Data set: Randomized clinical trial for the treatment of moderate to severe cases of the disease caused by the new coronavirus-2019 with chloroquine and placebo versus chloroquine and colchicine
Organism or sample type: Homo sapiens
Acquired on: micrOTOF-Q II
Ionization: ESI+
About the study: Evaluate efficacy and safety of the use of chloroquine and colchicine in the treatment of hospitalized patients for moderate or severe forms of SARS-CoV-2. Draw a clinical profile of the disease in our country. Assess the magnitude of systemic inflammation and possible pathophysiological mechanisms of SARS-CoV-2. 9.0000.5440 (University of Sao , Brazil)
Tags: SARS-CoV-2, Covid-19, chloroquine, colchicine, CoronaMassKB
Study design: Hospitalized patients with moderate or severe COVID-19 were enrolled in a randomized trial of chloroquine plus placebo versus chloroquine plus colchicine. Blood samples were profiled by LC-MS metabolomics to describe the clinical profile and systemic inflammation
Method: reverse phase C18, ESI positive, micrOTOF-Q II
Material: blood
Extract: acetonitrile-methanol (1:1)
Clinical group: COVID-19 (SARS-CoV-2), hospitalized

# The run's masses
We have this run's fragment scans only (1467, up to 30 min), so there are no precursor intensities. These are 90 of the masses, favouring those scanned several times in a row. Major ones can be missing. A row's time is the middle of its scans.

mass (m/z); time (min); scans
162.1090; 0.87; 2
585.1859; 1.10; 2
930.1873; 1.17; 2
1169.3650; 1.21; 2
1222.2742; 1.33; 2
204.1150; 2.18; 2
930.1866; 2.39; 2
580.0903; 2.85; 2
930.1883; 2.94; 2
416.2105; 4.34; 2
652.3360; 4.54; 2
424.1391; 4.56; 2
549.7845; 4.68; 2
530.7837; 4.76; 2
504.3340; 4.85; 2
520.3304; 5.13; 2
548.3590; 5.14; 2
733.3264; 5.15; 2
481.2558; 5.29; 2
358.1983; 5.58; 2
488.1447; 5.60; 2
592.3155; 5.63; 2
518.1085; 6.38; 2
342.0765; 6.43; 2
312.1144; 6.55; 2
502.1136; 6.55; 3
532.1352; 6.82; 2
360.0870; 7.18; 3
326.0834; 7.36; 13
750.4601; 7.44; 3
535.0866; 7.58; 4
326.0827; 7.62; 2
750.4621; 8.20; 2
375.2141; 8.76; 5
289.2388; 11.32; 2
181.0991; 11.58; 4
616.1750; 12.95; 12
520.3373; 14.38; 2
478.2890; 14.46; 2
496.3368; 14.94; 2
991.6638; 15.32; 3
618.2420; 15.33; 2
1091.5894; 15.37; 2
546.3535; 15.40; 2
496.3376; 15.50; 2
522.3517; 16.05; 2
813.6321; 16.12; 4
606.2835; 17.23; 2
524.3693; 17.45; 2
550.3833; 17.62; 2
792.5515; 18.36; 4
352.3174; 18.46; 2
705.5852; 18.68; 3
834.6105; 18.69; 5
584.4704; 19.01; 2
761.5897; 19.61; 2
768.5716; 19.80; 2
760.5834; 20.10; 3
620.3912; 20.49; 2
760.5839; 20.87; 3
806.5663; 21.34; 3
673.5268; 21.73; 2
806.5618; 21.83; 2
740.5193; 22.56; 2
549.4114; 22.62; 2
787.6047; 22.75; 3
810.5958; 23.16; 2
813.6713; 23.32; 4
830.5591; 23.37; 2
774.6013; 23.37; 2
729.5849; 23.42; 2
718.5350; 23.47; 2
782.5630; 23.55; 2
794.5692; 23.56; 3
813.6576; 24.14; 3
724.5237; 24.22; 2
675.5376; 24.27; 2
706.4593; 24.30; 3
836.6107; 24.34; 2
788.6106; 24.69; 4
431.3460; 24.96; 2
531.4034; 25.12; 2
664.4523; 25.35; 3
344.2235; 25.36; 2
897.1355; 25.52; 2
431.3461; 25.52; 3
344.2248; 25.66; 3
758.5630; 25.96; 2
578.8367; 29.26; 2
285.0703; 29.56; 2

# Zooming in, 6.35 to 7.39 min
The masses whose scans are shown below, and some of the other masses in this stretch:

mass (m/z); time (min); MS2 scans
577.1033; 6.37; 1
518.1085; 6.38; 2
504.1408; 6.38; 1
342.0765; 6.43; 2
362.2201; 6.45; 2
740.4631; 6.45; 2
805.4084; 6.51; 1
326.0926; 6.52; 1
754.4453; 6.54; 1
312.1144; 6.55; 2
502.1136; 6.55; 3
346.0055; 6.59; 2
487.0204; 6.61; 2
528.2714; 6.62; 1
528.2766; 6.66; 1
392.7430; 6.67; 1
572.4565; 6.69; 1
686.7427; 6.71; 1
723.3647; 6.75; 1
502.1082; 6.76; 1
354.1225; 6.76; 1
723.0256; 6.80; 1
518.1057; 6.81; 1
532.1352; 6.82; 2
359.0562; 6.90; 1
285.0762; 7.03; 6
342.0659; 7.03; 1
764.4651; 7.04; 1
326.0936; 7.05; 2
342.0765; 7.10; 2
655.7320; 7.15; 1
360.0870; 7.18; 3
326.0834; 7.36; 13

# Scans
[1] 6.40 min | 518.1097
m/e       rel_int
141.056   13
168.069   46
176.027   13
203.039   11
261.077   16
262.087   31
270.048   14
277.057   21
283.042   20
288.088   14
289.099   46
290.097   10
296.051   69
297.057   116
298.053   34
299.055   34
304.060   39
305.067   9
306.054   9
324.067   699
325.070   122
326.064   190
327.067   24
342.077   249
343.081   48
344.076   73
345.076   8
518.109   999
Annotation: [M+H]+ of C24H21ClFN3O7; a weak lead is 1-hydroxymidazolam beta-glucuronide, O=C(O)C1OC(OCc2ncc3n2-c2ccc(Cl)cc2C(c2ccccc2F)=NC3)C(O)C(O)C1O or something close to it. Confidence 0.66. Likely class: Benzodiazepines.
Assigned peaks:
  168.069 C5H12ClFN3+
  298.053 C16H10ClFN3+
  518.109 C24H22ClFN3O7+ (precursor)

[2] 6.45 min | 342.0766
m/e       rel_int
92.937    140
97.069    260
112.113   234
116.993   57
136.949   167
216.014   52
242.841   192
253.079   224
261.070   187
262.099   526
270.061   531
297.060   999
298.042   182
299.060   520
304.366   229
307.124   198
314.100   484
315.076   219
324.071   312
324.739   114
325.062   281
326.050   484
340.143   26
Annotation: C18H14ClFN3O+; most likely C18H13ClFN3O as [M+H]+. No structure assigned. This scan alone may not settle the call. Confidence 0.83.
Possible structures for C18H13ClFN3O [M+H]+ (probability):
  alpha-Hydroxymidazolam, OCc1ncc2n1-c1ccc(Cl)cc1C(c1ccccc1F)=NC2, p=0.20
  4-hydroxymidazolam, Cc1ncc2n1-c1ccc(Cl)cc1C(c1ccccc1F)=NC2O, p=0.17
  something else, p=0.63
Assigned peaks:
  253.079 C17H14Cl+ (CFN3O lost)
  297.060 C17H11ClFN2+ (CH3NO lost)
  298.042 C17H10ClFNO+ (CH4N2 lost)
  324.071 C18H12ClFN3+ (H2O lost)
  326.050 C17H10ClFN3O+ (CH4 lost)

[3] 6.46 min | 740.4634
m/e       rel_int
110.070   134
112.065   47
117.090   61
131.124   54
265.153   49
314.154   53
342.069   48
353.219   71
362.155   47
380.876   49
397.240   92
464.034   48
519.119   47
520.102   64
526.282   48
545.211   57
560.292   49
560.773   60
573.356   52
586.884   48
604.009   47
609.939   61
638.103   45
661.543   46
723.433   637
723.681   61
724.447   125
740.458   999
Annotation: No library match. Ranked ion formulas (unconfirmed): C38H66N3O11+, score 0.13. Mass differences fit NH3 to 723.433.

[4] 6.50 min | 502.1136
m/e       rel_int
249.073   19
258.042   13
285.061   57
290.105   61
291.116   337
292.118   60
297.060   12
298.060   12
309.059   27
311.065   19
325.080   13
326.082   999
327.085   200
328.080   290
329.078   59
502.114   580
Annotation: Tentatively Cc1n2c(c[n+]1C1OC(C(=O)[O-])C(O)C(O)C1O)CN=C(c1ccccc1F)c1cc(Cl)ccc1-2 (C24H21ClFN3O6, [M+H]+). Confidence 0.68. Likely class: Benzodiazepines.
Possible structures for C24H21ClFN3O6 [M+H]+ (probability):
  Cc1n2c(c[n+]1C1OC(C(=O)[O-])C(O)C(O)C1O)CN=C(c1ccccc1F)c1cc(Cl)ccc1-2, p=0.68
  something else, p=0.32
Assigned peaks:
  328.080 C17H14NO6+
  502.114 C24H22ClFN3O6+ (precursor)

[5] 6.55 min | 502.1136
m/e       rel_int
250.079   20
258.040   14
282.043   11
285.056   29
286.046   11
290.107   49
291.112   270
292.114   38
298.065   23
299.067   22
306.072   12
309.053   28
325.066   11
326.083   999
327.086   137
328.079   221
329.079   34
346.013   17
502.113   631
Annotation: Tentatively Cc1n2c(c[n+]1C1OC(C(=O)[O-])C(O)C(O)C1O)CN=C(c1ccccc1F)c1cc(Cl)ccc1-2 (C24H21ClFN3O6, [M+H]+). Confidence 0.68. Likely class: Benzodiazepines.
Possible structures for C24H21ClFN3O6 [M+H]+ (probability):
  Cc1n2c(c[n+]1C1OC(C(=O)[O-])C(O)C(O)C1O)CN=C(c1ccccc1F)c1cc(Cl)ccc1-2, p=0.68
  something else, p=0.32
Assigned peaks:
  328.079 C17H14NO6+
  502.113 C24H22ClFN3O6+ (precursor)

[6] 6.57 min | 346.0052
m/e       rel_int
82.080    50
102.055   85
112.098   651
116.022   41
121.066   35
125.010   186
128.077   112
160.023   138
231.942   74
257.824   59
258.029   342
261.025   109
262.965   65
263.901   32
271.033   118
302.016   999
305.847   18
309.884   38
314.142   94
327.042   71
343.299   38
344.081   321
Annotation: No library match. Formula: undetermined. Mass differences fit CO2 to 302.016. Small ions: 102.055 C4H8NO2+.

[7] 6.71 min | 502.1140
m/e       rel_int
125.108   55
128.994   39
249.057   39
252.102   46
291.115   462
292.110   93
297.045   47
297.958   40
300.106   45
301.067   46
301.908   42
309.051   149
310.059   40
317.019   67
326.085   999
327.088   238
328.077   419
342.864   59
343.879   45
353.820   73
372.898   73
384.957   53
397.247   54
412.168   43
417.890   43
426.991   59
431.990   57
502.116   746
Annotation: Tentatively Cc1n2c(c[n+]1C1OC(C(=O)[O-])C(O)C(O)C1O)CN=C(c1ccccc1F)c1cc(Cl)ccc1-2 (C24H21ClFN3O6, [M+H]+). Confidence 0.63. Likely class: Benzodiazepines.
Possible structures for C24H21ClFN3O6 [M+H]+ (probability):
  Cc1n2c(c[n+]1C1OC(C(=O)[O-])C(O)C(O)C1O)CN=C(c1ccccc1F)c1cc(Cl)ccc1-2, p=0.63
  something else, p=0.37
Assigned peaks:
  125.108 C7H13N2+
  326.085 C18H14ClFN3+
  502.116 C24H22ClFN3O6+ (precursor)

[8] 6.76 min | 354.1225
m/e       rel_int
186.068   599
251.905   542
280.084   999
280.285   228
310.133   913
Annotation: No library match. Ranked ion formulas (unconfirmed): C22H16N3O2+, score 0.17. Mass differences fit CO2 to 310.133.

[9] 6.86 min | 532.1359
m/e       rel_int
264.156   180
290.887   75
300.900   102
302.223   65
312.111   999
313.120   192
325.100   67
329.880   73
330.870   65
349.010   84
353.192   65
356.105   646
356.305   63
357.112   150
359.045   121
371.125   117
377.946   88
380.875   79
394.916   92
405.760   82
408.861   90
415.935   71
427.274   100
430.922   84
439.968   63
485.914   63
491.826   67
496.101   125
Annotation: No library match. Ranked ion formulas (unconfirmed): C32H22NO7+, score 0.12. Mass differences fit C6H8O6 to 356.105.

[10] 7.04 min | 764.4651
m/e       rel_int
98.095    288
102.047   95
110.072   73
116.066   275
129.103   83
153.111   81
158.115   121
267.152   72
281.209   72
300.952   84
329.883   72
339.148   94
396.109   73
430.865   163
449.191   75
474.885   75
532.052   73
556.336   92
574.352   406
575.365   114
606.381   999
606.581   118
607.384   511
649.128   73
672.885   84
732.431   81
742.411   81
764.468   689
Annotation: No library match. Formula: undetermined. Small ions: 129.103 C6H13N2O+, 98.095 C6H12N+.

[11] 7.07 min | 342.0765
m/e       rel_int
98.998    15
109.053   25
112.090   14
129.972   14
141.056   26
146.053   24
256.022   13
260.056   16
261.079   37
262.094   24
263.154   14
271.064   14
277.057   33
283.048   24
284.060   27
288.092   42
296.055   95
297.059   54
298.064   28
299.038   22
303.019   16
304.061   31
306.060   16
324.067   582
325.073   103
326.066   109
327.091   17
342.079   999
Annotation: Tentatively alpha-Hydroxymidazolam, OCc1ncc2n1-c1ccc(Cl)cc1C(c1ccccc1F)=NC2 (C18H13ClFN3O, [M+H]+). This scan alone may not settle the call. Confidence 0.57.
Possible structures for C18H13ClFN3O [M+H]+ (probability):
  alpha-Hydroxymidazolam, OCc1ncc2n1-c1ccc(Cl)cc1C(c1ccccc1F)=NC2, p=0.57
  4-hydroxymidazolam, Cc1ncc2n1-c1ccc(Cl)cc1C(c1ccccc1F)=NC2O, p=0.10
  something else, p=0.33
Assigned peaks:
  284.060 C15H11ClN3O+ (C3H3F lost)
  288.092 C18H11FN3+
  296.055 C16H11ClN3O+ (C2H3F lost)
  297.059 C17H11ClFN2+ (CH3NO lost)
  324.067 C18H12ClFN3+ (H2O lost)
  342.079 C18H14ClFN3O+ (precursor)

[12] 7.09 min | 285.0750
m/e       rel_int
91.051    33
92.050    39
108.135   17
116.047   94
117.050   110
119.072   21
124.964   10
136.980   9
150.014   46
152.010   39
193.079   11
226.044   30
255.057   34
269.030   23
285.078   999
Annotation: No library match. Formula: undetermined. Small ions: 92.050 C6H6N+.

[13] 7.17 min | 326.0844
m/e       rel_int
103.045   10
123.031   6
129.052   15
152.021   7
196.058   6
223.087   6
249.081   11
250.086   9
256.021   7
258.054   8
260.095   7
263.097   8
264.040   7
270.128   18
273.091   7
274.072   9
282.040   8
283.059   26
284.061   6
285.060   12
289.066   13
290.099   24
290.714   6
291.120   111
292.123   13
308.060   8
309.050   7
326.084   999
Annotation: Ion formula C18H14ClFN3+; adduct and structure open.

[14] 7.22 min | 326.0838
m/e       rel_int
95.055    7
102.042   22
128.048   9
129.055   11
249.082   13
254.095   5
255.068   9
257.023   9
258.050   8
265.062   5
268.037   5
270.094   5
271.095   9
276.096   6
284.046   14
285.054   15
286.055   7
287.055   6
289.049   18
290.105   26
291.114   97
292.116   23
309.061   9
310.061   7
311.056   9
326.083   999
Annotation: Tentatively Midazolam, Cc1ncc2n1-c1ccc(Cl)cc1C(c1ccccc1F)=NC2 (C18H13ClFN3, [M+H]+). Confidence 0.60. Likely class: Benzodiazepines.
Possible structures for C18H13ClFN3 [M+H]+ (probability):
  Midazolam, Cc1ncc2n1-c1ccc(Cl)cc1C(c1ccccc1F)=NC2, p=0.60
  Cc1cc2n(n1)-c1ccc(Cl)cc1C(c1ccccc1F)=NC2 (in silico), p=0.04
  something else, p=0.36
Assigned peaks:
  128.048 C9H6N+
  249.082 C16H10FN2+ (C2H4ClN lost)
  255.068 C15H12ClN2+ (C3H2FN lost)
  290.105 C18H13FN3+ (HCl lost)
  326.083 C18H14ClFN3+ (precursor)

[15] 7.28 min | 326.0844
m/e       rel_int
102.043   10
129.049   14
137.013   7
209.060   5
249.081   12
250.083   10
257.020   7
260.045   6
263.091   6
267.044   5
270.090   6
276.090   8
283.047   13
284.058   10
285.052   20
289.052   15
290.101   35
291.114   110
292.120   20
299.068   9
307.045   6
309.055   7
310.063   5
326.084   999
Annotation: Tentatively Midazolam, Cc1ncc2n1-c1ccc(Cl)cc1C(c1ccccc1F)=NC2 (C18H13ClFN3, [M+H]+). This scan alone may not settle the call. Confidence 0.58.
Possible structures for C18H13ClFN3 [M+H]+ (probability):
  Midazolam, Cc1ncc2n1-c1ccc(Cl)cc1C(c1ccccc1F)=NC2, p=0.58
  something else, p=0.42
Assigned peaks:
  249.081 C16H10FN2+ (C2H4ClN lost)
  276.090 C17H11FN3+ (CH3Cl lost)
  326.084 C18H14ClFN3+ (precursor)

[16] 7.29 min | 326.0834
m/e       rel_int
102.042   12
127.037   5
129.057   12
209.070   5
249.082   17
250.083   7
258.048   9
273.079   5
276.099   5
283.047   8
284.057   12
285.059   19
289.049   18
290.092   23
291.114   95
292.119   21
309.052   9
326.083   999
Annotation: Tentatively Midazolam, Cc1ncc2n1-c1ccc(Cl)cc1C(c1ccccc1F)=NC2 (C18H13ClFN3, [M+H]+). Confidence 0.60. Likely class: Benzodiazepines.
Possible structures for C18H13ClFN3 [M+H]+ (probability):
  Midazolam, Cc1ncc2n1-c1ccc(Cl)cc1C(c1ccccc1F)=NC2, p=0.60
  Cc1cc2n(n1)-c1ccc(Cl)cc1C(c1ccccc1F)=NC2 (in silico), p=0.04
  something else, p=0.36
Assigned peaks:
  249.082 C16H10FN2+ (C2H4ClN lost)
  258.048 C15H10ClFN+ (C3H4N2 lost)
  285.059 C16H11ClFN2+ (C2H3N lost)
  326.083 C18H14ClFN3+ (precursor)

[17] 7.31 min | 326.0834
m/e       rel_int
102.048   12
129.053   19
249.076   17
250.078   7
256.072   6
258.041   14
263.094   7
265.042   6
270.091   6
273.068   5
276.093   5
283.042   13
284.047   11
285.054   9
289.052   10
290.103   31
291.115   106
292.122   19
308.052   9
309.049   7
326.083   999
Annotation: Tentatively Midazolam, Cc1ncc2n1-c1ccc(Cl)cc1C(c1ccccc1F)=NC2 (C18H13ClFN3, [M+H]+). Confidence 0.61.
Possible structures for C18H13ClFN3 [M+H]+ (probability):
  Midazolam, Cc1ncc2n1-c1ccc(Cl)cc1C(c1ccccc1F)=NC2, p=0.61
  Cc1cc2n(n1)-c1ccc(Cl)cc1C(c1ccccc1F)=NC2 (in silico), p=0.04
  something else, p=0.35
Assigned peaks:
  276.093 C17H11FN3+ (CH3Cl lost)
  283.042 C16H9ClFN2+ (C2H5N lost)
  326.083 C18H14ClFN3+ (precursor)

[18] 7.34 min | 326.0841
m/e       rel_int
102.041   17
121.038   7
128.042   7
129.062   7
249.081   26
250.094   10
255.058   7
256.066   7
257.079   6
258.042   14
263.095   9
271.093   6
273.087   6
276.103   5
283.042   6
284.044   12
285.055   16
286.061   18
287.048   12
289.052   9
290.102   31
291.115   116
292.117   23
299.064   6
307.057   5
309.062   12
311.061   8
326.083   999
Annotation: Ion formula C18H14ClFN3+; adduct and structure open. This scan alone may not settle the call.

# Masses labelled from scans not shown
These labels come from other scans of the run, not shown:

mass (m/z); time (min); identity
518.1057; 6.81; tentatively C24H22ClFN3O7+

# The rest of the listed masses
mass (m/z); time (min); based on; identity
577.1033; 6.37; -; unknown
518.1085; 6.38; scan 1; tentatively 1-hydroxymidazolam beta-glucuronide or an isomer, C24H21ClFN3O7 [M+H]+
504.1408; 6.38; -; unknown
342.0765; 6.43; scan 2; probably C18H13ClFN3O [M+H]+
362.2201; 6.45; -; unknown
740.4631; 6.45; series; likely a PEG-type polymer or detergent, one of a series with steps of C2H4O
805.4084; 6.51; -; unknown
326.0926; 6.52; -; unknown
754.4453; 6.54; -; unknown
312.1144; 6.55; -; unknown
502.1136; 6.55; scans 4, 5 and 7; tentatively Cc1n2c(c[n+]1C1OC(C(=O)[O-])C(O)C(O)C1O)CN=C(c1ccccc1F)c1cc(Cl)ccc1-2, C24H21ClFN3O6 [M+H]+
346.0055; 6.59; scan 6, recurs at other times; unknown (perhaps background, or a peak's tail)
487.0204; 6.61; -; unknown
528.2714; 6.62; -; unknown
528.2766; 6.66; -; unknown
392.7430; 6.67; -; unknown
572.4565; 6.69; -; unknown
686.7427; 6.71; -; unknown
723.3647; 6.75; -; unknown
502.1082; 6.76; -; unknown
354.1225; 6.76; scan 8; unknown
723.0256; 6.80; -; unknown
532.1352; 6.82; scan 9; unknown
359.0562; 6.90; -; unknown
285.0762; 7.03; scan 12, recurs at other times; unknown (perhaps background, or a peak's tail)
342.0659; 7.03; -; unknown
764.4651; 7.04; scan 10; unknown
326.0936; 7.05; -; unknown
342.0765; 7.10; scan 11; tentatively alpha-Hydroxymidazolam, C18H13ClFN3O [M+H]+
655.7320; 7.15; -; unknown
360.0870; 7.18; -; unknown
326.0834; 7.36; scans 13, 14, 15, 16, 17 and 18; tentatively Midazolam, C18H13ClFN3 [M+H]+